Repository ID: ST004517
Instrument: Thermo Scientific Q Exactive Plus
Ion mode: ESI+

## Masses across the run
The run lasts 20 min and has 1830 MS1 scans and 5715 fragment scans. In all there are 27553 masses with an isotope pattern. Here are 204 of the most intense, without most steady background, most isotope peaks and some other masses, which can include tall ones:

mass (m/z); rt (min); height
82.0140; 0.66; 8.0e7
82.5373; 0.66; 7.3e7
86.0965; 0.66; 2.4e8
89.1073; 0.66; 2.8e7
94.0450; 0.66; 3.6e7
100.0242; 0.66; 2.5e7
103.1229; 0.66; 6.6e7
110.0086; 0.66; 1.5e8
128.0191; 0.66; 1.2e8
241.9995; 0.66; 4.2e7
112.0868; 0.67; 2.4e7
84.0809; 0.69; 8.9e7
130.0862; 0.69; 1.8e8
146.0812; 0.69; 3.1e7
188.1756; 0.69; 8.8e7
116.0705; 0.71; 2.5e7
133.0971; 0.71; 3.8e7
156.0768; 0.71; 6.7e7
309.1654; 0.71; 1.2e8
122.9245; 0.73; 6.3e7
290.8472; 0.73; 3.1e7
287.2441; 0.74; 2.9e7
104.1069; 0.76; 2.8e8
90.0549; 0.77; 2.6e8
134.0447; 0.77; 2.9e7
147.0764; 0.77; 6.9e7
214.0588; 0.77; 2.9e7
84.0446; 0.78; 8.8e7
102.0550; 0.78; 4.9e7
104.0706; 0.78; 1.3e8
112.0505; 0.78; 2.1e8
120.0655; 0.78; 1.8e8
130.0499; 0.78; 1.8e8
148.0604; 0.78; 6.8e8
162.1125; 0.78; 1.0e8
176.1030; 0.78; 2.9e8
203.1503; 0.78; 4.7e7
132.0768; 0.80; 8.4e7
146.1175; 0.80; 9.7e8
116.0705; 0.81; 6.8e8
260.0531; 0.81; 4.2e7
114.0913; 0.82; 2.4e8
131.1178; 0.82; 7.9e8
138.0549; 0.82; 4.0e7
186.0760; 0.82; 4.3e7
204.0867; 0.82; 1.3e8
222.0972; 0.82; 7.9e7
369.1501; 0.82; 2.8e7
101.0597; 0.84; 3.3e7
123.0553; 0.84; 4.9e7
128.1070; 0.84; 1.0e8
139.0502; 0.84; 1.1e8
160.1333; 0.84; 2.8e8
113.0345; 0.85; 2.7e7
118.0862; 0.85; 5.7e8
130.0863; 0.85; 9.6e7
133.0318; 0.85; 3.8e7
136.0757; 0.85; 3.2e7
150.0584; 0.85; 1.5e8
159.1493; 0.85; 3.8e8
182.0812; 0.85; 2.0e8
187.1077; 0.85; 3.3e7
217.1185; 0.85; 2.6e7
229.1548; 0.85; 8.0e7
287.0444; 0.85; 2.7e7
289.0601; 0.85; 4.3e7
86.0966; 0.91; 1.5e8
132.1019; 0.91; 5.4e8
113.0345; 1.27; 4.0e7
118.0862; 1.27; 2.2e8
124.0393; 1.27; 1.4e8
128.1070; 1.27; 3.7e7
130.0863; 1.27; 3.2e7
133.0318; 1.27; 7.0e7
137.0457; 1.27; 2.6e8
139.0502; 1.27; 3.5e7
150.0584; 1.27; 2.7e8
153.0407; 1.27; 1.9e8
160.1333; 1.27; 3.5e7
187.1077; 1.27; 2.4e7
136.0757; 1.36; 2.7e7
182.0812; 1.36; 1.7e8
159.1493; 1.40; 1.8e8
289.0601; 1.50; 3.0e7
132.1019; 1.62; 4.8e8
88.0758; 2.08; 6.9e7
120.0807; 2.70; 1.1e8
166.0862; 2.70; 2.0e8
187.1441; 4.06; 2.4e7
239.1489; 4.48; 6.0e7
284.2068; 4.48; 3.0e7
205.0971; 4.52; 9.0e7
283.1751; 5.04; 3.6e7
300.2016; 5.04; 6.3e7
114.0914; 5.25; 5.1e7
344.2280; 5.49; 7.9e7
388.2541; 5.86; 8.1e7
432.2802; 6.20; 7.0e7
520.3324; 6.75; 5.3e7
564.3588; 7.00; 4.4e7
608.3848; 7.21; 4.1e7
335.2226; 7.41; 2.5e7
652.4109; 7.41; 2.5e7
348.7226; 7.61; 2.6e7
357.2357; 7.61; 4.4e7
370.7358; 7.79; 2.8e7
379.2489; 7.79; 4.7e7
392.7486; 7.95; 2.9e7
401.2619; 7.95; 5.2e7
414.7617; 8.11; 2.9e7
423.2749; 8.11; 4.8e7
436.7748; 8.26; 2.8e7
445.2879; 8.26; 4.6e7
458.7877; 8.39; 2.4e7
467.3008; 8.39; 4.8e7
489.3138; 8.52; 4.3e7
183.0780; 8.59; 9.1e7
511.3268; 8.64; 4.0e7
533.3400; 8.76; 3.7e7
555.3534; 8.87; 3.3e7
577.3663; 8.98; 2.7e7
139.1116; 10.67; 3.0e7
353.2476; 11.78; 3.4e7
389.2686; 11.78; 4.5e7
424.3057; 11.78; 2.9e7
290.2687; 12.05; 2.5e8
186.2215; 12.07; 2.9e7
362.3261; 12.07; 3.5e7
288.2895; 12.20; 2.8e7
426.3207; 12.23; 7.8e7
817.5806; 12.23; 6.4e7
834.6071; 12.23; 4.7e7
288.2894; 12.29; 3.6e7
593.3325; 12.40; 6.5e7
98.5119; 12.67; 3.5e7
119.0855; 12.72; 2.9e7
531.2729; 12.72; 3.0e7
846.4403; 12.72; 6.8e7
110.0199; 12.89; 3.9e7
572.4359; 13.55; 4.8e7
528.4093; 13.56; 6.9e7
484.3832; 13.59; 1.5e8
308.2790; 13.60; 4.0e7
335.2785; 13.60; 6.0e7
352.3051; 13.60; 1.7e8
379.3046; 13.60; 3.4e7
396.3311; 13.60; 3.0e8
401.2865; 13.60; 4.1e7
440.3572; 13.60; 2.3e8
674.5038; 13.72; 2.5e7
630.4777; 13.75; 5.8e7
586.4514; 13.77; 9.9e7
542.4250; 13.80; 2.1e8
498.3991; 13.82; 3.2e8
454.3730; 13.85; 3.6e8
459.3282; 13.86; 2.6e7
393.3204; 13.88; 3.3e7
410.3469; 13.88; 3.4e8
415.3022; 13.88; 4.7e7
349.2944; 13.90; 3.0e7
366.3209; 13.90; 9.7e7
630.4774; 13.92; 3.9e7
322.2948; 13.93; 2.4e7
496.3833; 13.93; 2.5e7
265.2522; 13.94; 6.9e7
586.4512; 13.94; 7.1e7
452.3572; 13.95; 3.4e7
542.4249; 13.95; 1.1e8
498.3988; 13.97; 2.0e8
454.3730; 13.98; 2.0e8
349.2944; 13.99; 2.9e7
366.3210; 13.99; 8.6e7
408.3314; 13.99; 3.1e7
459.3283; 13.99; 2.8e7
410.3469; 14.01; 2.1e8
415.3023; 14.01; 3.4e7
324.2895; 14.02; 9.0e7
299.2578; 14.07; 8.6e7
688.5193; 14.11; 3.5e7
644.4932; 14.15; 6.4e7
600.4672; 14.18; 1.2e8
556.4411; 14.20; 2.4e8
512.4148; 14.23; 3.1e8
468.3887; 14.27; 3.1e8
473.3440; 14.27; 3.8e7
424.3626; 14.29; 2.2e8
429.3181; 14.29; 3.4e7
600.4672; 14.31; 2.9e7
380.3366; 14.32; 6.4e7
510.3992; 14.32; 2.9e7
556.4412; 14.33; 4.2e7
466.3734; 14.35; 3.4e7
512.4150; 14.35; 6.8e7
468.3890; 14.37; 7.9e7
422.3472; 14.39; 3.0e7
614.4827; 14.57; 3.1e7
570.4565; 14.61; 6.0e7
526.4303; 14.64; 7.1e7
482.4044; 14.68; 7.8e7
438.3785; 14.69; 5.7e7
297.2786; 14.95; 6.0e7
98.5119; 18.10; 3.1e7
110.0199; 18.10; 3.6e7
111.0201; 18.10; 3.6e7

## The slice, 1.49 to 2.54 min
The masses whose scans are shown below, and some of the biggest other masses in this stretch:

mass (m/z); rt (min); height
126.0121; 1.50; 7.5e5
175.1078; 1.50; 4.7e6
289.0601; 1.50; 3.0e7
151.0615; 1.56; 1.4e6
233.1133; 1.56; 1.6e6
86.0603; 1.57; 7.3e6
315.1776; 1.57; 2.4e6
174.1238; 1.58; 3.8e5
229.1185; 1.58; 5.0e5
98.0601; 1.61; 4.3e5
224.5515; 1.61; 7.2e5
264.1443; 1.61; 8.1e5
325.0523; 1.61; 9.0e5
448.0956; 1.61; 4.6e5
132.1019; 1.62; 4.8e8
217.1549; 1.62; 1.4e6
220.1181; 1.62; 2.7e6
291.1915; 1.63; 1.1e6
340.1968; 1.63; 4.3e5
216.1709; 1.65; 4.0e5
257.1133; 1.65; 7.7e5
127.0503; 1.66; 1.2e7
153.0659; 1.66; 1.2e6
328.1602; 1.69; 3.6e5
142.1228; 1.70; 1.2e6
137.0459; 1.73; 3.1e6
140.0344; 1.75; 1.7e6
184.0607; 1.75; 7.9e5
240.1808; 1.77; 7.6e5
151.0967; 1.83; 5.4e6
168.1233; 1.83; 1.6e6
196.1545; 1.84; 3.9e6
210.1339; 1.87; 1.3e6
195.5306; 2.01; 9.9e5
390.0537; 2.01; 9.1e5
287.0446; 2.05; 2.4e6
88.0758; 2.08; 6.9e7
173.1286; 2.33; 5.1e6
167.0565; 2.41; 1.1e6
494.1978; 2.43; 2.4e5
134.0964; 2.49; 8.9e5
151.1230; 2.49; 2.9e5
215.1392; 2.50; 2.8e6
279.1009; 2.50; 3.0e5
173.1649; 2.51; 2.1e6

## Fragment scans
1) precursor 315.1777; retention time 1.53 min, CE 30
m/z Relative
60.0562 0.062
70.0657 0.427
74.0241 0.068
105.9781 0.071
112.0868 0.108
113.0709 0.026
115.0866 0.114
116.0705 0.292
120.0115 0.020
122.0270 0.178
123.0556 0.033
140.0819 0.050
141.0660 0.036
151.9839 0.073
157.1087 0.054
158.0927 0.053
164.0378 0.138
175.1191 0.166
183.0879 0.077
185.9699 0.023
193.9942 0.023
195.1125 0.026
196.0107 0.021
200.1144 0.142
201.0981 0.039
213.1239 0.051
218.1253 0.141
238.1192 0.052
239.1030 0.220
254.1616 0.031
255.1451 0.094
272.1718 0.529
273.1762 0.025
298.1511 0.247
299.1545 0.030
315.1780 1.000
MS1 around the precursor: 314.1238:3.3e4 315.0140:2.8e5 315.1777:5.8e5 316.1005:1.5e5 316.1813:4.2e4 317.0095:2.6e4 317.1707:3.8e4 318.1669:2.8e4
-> Likely formula C12H22N6O4 ([M+H]+, ion C12H23N6O4+). Estimated probability 0.97. Likely class: Polypeptides.
Fragment ions: 315.1780 = precursor; 298.1511 = C12H20N5O4+ (loss of NH3); 272.1718 = C11H22N5O3+ (loss of HNCO); 255.1451 = C11H19N4O3+ (loss of CH4N2O); 254.1616 = C11H20N5O2+ (loss of CH3NO2); 238.1192 = C11H16N3O3+ (loss of CH7N3O); 218.1253 = C7H16N5O3+ (loss of C5H7NO); 213.1239 = C10H17N2O3+; 201.0981 = C7H13N4O3+; 200.1144 = C7H14N5O2+; 195.1125 = C10H15N2O2+; 183.0879 = C7H11N4O2+; 175.1191 = C6H15N4O2+; 158.0927 = C6H12N3O2+; 157.1087 = C6H13N4O+; 141.0660 = C6H9N2O2+; 140.0819 = C6H10N3O+; 123.0556 = C6H7N2O+; 116.0705 = C5H10NO2+; 115.0866 = C5H11N2O+; 113.0709 = C5H9N2O+; 112.0868 = C5H10N3+; 74.0241 = C2H4NO2+; 70.0657 = C4H8N+

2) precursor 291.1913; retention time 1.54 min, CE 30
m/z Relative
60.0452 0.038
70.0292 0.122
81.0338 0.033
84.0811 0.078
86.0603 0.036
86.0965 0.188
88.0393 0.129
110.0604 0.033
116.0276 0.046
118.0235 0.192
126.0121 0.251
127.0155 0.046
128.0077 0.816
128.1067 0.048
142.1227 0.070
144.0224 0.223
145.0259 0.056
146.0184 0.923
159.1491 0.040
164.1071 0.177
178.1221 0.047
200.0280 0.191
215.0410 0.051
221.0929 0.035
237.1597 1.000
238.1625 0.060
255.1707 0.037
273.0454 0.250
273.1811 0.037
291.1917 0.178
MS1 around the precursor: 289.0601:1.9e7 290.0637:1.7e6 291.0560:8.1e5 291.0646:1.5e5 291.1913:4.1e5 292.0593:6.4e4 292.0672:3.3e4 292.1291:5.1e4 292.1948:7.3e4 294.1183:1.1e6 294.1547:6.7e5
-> Losses from the precursor: 3 H2O to 237.1597. Low-mass fragments fit 142.1227 C8H16NO+, 88.0393 C3H6NO2+, 86.0965 C5H12N+, 84.0811 C5H10N+, 70.0292 C3H4NO+. Commonly read as 86.0965 (leucine or isoleucine immonium), though other structures fit. No confident formula. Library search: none. The spectrum may be mixed.

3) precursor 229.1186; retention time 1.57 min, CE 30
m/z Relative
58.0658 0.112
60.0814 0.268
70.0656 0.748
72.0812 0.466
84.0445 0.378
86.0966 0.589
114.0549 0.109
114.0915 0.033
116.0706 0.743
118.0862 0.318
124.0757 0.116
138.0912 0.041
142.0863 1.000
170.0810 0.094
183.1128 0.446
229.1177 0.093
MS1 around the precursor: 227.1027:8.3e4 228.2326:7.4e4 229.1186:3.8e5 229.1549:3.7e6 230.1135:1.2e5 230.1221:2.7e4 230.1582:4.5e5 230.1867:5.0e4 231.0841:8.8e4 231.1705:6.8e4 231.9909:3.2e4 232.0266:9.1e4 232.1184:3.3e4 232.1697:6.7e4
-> Likely formula C10H16N2O4 ([M+H]+, ion C10H17N2O4+). Estimated probability 0.86. Likely class: Carboxylic acids and derivatives. The spectrum may be mixed.
Fragment ions: 229.1177 = precursor; 183.1128 = C9H15N2O2+ (loss of CH2O2); 170.0810 = C8H12NO3+ (loss of C2H5NO); 142.0863 = C7H12NO2+ (loss of C3H5NO2); 138.0912 = C8H12NO+ (loss of C2H5NO3); 124.0757 = C7H10NO+; 118.0862 = C5H12NO2+; 116.0706 = C5H10NO2+; 114.0549 = C5H8NO2+; 86.0966 = C5H12N+; 84.0445 = C4H6NO+; 72.0812 = C4H10N+; 70.0656 = C4H8N+; 60.0814 = C3H10N+; 58.0658 = C3H8N+
Candidates for C10H16N2O4 [M+H]+, with the chance of each: Pyroglutamylvaline, CC(C)C(NC(=O)C1CCC(=O)N1)C(=O)O: 12%; Hydroxyprolyl-Proline, O=C(O)C1CCCN1C(=O)C1CC(O)CN1: 3%; CC(C)C(N)C(=O)N1C(=O)CCC1C(=O)O: 3%; none of these: 82%

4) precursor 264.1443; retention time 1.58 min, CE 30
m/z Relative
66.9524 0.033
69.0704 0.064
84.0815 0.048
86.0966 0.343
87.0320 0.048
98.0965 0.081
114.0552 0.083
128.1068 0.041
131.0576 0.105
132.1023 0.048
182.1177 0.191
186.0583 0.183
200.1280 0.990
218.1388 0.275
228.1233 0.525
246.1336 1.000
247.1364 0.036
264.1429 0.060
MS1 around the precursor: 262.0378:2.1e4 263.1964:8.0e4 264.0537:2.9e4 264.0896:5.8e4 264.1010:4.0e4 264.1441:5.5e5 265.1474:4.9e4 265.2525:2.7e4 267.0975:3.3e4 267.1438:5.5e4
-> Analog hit: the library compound | CC(C)(C)C(N)C(=O)OCC(=O)C(O)C(O)C(O)CO | [M+H]+ | delta -30.0106 | -CH2O. That gives C11H21NO6 ([M+H]+). Treat the relationship as a lead only.
Fragment ions: 264.1429 = precursor; 246.1336 = C11H20NO5+ (loss of H2O); 228.1233 = C11H18NO4+ (loss of 2 H2O); 218.1388 = C10H20NO4+ (loss of CH2O2); 200.1280 = C10H18NO3+ (loss of CH2O2 + H2O); 182.1177 = C10H16NO2+; 132.1023 = C6H14NO2+; 128.1068 = C7H14NO+; 98.0965 = C6H12N+; 86.0966 = C5H12N+; 84.0815 = C5H10N+; 69.0704 = C5H9+

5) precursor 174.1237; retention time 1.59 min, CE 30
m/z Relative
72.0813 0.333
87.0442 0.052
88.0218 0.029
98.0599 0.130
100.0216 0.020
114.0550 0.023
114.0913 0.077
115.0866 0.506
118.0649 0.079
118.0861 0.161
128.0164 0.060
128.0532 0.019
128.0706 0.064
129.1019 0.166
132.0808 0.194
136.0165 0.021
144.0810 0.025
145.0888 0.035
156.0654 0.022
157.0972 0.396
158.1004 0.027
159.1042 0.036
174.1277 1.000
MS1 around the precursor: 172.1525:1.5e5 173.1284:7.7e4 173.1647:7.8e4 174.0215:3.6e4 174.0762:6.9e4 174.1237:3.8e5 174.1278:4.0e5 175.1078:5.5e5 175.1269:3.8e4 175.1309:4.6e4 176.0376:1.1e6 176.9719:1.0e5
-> Losses from the precursor: NH3 to 157.0972, CH3NO to 129.1019. Candidate ion formulas, none certain: C7H16N3O2+ 0.94. The first would be C7H15N3O2 as [M+H]+. Under C7H16N3O2+: assigned ions: 157.0972 C7H13N2O2+, 129.1019 C6H13N2O+, 128.0706 C6H10NO2+, 118.0861 C5H12NO2+, 115.0866 C5H11N2O+, 114.0913 C6H12NO+, 114.0550 C5H8NO2+, 98.0599 C5H8NO+, 87.0442 C4H7O2+, 72.0813 C4H10N+. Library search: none. The spectrum may be mixed.

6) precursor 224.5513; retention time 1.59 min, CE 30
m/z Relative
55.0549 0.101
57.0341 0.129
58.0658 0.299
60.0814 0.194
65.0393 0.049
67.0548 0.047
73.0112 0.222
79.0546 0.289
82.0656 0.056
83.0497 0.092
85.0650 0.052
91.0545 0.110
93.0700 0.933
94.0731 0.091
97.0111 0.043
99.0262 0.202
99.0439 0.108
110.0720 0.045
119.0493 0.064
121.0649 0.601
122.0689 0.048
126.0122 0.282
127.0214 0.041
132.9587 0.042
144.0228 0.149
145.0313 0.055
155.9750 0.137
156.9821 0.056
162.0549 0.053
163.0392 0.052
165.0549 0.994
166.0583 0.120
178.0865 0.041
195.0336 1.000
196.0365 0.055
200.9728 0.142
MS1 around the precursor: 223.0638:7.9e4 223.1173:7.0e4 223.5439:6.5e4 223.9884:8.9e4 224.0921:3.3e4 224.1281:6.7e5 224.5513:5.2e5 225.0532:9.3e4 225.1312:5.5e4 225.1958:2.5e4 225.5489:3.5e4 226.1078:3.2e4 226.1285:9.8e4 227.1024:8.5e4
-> No confident formula. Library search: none. The spectrum may be mixed.

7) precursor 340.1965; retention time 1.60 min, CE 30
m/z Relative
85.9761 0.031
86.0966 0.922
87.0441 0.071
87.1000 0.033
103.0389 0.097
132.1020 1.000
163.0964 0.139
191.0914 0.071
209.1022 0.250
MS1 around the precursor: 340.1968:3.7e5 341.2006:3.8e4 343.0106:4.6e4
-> Best ion formula, uncertain: C14H30NO8+. Estimated probability 0.66.
Fragment ions: 209.1022 = C8H17O6+; 191.0914 = C8H15O5+; 163.0964 = C7H15O4+; 132.1020 = C6H14NO2+; 103.0389 = C4H7O3+; 87.0441 = C4H7O2+; 86.0966 = C5H12N+

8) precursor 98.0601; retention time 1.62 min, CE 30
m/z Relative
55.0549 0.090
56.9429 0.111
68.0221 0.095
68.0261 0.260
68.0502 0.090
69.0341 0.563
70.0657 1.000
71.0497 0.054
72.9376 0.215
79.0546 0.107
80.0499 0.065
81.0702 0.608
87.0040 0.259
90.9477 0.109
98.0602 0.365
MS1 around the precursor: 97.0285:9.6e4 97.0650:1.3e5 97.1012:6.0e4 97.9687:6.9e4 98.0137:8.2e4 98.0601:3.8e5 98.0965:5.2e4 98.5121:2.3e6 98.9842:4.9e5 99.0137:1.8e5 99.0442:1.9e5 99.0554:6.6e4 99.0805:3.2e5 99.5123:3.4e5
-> The ion is C5H8NO+. Estimated probability 0.94.
Fragment ions: 98.0602 = precursor; 80.0499 = C5H6N+ (loss of H2O); 71.0497 = C4H7O+ (loss of HCN); 70.0657 = C4H8N+ (loss of CO); 69.0341 = C4H5O+ (loss of CH3N); 68.0502 = C4H6N+ (loss of CH2O); 55.0549 = C4H7+ (loss of HNCO)

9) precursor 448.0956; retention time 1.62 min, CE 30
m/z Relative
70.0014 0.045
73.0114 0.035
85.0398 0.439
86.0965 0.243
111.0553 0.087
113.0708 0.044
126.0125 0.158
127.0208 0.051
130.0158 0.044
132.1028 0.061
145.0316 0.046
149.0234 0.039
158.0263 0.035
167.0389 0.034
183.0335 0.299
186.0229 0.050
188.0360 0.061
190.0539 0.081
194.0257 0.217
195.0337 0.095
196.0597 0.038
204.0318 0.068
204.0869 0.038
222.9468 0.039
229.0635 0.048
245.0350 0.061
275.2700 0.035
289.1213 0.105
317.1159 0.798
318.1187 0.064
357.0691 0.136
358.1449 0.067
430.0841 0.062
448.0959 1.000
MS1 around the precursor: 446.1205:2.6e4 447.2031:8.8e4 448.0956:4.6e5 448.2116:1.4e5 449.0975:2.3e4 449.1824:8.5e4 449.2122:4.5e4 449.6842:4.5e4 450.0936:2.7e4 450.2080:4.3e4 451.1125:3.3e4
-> Low-mass fragments fit 113.0708 C5H9N2O+, 111.0553 C5H7N2O+, 86.0965 C5H12N+, 85.0398 C3H5N2O+. Commonly read as 86.0965 (leucine or isoleucine immonium), though other structures fit. Candidate ion formulas, none certain: C15H22N5O7S2+ 0.16. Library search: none.

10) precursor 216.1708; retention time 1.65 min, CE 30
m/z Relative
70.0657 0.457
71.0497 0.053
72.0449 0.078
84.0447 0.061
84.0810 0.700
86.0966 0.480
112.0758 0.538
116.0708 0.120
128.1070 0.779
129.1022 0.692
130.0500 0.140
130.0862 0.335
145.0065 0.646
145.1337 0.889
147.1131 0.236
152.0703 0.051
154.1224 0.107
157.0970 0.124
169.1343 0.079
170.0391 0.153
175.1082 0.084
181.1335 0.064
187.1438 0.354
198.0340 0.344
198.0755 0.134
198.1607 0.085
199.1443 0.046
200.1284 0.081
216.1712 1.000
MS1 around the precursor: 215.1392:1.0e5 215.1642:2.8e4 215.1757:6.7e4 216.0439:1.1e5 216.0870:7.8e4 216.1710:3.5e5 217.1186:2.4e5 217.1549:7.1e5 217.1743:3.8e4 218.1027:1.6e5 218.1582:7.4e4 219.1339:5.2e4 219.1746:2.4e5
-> Likely formula C10H21N3O2 ([M+H]+, ion C10H22N3O2+). Estimated probability 0.87. Likely class: Carboxylic acids and derivatives.
Fragment ions: 216.1712 = precursor; 199.1443 = C10H19N2O2+ (loss of NH3); 198.1607 = C10H20N3O+ (loss of H2O); 187.1438 = C9H19N2O2+ (loss of CH3N); 181.1335 = C10H17N2O+ (loss of H2O + NH3); 169.1343 = C9H17N2O+ (loss of CH5NO); 157.0970 = C7H13N2O2+ (loss of C3H9N); 154.1224 = C9H16NO+ (loss of CH6N2O); 147.1131 = C6H15N2O2+ (loss of C4H7N); 145.1337 = C7H17N2O+ (loss of C3H5NO); 130.0862 = C6H12NO2+ (loss of C4H10N2); 129.1022 = C6H13N2O+ (loss of C4H9NO); 128.1070 = C7H14NO+ (loss of C3H8N2O); 116.0708 = C5H10NO2+; 112.0758 = C6H10NO+; 86.0966 = C5H12N+; 84.0810 = C5H10N+; 84.0447 = C4H6NO+; 72.0449 = C3H6NO+; 71.0497 = C4H7O+; 70.0657 = C4H8N+
Candidates for C10H21N3O2 [M+H]+, with the chance of each: CC(=O)NCCCCCNC(=O)CCN (in silico): 22%; none of these: 78%

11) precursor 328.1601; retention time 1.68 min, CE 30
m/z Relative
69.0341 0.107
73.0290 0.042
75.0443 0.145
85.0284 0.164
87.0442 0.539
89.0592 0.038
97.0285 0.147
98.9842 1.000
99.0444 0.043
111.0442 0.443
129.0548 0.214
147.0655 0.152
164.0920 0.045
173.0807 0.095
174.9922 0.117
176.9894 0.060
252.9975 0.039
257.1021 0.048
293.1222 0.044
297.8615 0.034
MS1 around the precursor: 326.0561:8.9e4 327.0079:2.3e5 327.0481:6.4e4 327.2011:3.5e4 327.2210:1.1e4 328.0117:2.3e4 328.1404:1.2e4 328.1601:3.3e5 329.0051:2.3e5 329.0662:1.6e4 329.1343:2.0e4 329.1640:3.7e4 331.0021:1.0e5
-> Likely formula C12H22O9 ([M+NH4]+, ion C12H26NO9+). Estimated probability 0.88.
Fragment ions: 293.1222 = C12H21O8+ (loss of H2O + NH3); 257.1021 = C12H17O6+; 173.0807 = C8H13O4+; 164.0920 = C6H14NO4+; 147.0655 = C6H11O4+; 129.0548 = C6H9O3+; 111.0442 = C6H7O2+; 99.0444 = C5H7O2+; 97.0285 = C5H5O2+; 87.0442 = C4H7O2+; 85.0284 = C4H5O2+; 75.0443 = C3H7O2+; 73.0290 = C3H5O2+; 69.0341 = C4H5O+

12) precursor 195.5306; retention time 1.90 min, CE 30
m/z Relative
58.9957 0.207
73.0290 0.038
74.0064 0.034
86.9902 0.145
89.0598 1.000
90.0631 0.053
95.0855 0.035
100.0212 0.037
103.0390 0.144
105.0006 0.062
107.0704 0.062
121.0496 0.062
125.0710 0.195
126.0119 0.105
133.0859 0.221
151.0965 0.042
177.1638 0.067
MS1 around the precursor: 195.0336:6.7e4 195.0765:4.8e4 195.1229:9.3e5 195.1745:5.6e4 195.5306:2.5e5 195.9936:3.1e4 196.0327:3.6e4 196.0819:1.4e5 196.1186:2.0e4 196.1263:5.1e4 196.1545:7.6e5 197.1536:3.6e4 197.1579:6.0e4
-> No confident formula. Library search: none. The spectrum may be mixed.

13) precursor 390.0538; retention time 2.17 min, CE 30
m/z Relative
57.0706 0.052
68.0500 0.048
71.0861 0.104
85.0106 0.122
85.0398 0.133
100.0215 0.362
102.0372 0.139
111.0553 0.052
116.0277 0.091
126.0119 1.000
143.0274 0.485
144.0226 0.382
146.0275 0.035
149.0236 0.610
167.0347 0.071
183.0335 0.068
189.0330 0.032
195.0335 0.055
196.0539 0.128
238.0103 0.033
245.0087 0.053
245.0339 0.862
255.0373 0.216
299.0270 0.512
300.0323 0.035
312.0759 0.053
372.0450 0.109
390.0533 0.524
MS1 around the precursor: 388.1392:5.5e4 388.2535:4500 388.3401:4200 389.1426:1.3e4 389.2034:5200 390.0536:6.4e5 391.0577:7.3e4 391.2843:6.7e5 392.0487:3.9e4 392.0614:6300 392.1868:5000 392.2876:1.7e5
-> Candidate ion formulas, none certain: C12H16N5O6S2+ 0.73. The first would be C12H15N5O6S2 as [M+H]+. Under C12H16N5O6S2+: fragments: 312.0759 C11H14N5O4S+, 299.0270 C10H11N4O3S2+, 255.0373 C9H11N4OS2+, 245.0339 C7H9N4O4S+, 196.0539 C8H10N3OS+, 195.0335 C7H7N4OS+, 183.0335 C6H7N4OS+, 149.0236 C8H5O3+, 144.0226 C4H6N3OS+, 143.0274 C5H7N2OS+, 126.0119 C4H4N3S+, 116.0277 C3H6N3S+, 111.0553 C5H7N2O+, 102.0372 C4H8NS+, 100.0215 C4H6NS+, 85.0398 C3H5N2O+, 85.0106 C4H5S+, 71.0861 C5H11+, 68.0500 C4H6N+, 57.0706 C4H9+. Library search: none.

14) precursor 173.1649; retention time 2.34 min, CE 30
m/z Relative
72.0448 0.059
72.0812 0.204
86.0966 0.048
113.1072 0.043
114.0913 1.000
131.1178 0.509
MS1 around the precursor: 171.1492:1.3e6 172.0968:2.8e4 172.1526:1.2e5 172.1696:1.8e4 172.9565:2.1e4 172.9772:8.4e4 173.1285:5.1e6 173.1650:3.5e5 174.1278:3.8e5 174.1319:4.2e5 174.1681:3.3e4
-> Likely formula C9H20N2O ([M+H]+, ion C9H21N2O+). Estimated probability 0.94. Likely class: Carboximidic acids and derivatives.
Fragment ions: 131.1178 = C6H15N2O+ (loss of C3H6); 114.0913 = C6H12NO+ (loss of C3H9N); 113.1072 = C6H13N2+ (loss of C3H8O); 86.0966 = C5H12N+ (loss of C4H9NO); 72.0812 = C4H10N+; 72.0448 = C3H6NO+
Candidates for C9H20N2O [M+H]+, with the chance of each: N-(5-aminopentyl)butanamide, CCCC(=O)NCCCCCN (in silico): 10%; N-(5-aminopentyl)-2-methylpropanamide, CC(C)C(=O)NCCCCCN: 9%; none of these: 81%

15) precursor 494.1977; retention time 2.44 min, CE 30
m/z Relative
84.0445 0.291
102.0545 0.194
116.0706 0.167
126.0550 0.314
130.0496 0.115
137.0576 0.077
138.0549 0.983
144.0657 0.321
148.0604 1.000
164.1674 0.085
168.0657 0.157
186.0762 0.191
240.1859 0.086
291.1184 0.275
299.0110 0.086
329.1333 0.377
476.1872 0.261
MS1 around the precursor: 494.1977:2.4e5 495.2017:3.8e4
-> Tentatively CC(=O)NC1C(O)OC(CO)C(O)C1OC(C)C(=O)NC(C)C(=O)NC(CCC(=O)O)C(=O)O or a related isomer (C19H31N3O12, [M+H]+). Estimated probability 0.58.
Fragment ions: 476.1872 = C19H30N3O11+ (loss of H2O); 329.1333 = C14H21N2O7+; 291.1184 = C11H19N2O7+; 186.0762 = C8H12NO4+; 168.0657 = C8H10NO3+; 148.0604 = C5H10NO4+; 144.0657 = C6H10NO3+; 138.0549 = C7H8NO2+; 130.0496 = C5H8NO3+; 126.0550 = C6H8NO2+; 116.0706 = C5H10NO2+; 102.0545 = C4H8NO2+; 84.0445 = C4H6NO+

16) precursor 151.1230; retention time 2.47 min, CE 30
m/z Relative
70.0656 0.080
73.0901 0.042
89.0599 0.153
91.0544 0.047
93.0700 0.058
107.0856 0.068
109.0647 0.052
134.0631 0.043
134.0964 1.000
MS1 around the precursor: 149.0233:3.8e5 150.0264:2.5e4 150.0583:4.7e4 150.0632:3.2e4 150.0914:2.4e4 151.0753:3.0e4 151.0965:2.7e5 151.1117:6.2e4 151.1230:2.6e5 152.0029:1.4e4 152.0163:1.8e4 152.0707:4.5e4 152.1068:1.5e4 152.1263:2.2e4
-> The ion is C9H15N2+. Estimated probability 0.95.
Fragment ions: 134.0964 = C9H12N+ (loss of NH3); 107.0856 = C8H11+ (loss of CH4N2); 93.0700 = C7H9+ (loss of C2H6N2); 91.0544 = C7H7+ (loss of C2H8N2); 70.0656 = C4H8N+ (loss of C5H7N)
Candidates for C9H14N2 [M+H]+, with the chance of each: 4-(aminomethyl)-1-methylcyclohepta-2,4,6-trien-1-amine, CC1(N)C=CC=C(CN)C=C1: 11%; 1,4-dimethylcyclohexa-2,4-diene-1-carboximidamide, CC1=CCC(C)(C(=N)N)C=C1: 5%; 3-methyl-2-pyrrolidin-2-yl-1H-pyrrole, Cc1cc[nH]c1C1CCCN1: 4%; none of these: 80%

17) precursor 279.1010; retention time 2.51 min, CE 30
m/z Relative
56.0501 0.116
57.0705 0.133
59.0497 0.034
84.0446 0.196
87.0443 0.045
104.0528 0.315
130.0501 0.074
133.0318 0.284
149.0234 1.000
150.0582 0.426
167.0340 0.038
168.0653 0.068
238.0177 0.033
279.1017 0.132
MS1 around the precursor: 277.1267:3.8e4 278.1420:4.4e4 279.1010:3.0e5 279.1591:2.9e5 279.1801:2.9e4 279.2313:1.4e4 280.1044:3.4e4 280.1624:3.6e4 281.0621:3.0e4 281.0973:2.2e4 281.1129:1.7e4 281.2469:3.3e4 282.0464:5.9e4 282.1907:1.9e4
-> Tentative: gamma-Glutamylmethionine (C10H18N2O5S, [M+H]+), CSCCC(N=C(O)CCC(N)C(=O)O)C(=O)O, or a close isomer. Belongs to Carboxylic acids and derivatives.
Fragment ions: 279.1017 = precursor; 168.0653 = C8H10NO3+; 150.0582 = C5H12NO2S+; 149.0234 = C8H5O3+; 133.0318 = C5H9O2S+; 130.0501 = C5H8NO3+; 104.0528 = C4H10NS+; 84.0446 = C4H6NO+; 56.0501 = C3H6N+

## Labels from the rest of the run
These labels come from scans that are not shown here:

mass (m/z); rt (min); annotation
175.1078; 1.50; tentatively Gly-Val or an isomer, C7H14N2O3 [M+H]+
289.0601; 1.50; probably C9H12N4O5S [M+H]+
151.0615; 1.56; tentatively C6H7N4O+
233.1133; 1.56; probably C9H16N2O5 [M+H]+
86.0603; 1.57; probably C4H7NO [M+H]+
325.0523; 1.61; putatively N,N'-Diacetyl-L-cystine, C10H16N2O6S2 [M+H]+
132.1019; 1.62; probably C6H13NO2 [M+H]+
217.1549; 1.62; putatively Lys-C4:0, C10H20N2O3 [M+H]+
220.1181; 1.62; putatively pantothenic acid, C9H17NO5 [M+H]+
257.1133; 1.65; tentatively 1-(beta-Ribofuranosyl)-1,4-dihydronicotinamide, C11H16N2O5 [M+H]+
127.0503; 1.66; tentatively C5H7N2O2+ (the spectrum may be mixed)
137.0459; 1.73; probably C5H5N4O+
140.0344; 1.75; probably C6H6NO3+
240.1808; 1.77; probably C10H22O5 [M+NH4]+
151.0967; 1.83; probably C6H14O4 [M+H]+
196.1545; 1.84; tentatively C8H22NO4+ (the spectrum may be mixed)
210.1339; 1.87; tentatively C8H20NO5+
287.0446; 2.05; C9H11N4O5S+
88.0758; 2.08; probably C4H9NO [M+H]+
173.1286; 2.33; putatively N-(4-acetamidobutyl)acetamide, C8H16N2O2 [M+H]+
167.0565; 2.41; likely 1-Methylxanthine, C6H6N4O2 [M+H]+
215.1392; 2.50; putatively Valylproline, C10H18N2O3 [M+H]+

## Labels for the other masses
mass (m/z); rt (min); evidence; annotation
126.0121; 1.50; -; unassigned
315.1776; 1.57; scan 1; probably C12H22N6O4 [M+H]+
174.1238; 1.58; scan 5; unassigned
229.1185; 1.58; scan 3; probably C10H16N2O4 [M+H]+ (the spectrum may be mixed)
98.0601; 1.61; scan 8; C5H8NO+
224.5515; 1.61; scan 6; unassigned
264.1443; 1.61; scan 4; probably C11H21NO6 [M+H]+
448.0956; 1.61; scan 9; unassigned
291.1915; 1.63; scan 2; unassigned
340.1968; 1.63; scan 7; tentatively C14H30NO8+
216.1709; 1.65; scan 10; probably C10H21N3O2 [M+H]+
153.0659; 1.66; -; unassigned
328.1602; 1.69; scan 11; probably C12H22O9 [M+NH4]+
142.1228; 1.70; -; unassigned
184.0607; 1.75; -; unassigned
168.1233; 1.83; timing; probably [M+NH4]+ of the molecule that gives 151.0967 (C6H14O4)
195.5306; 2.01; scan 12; unassigned
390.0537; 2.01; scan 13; unassigned
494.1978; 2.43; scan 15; tentatively CC(=O)NC1C(O)OC(CO)C(O)C1OC(C)C(=O)NC(C)C(=O)NC(CCC(=O)O)C(=O)O or an isomer, C19H31N3O12 [M+H]+
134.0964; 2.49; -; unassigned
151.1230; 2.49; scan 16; C9H15N2+
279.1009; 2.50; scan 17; tentatively gamma-Glutamylmethionine or an isomer, C10H18N2O5S [M+H]+
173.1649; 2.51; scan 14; probably C9H20N2O [M+H]+

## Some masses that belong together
- At 1.83 min, 2 masses probably come from one molecule, C6H14O4: 151.0967 [M+H]+ and 168.1233 [M+NH4]+.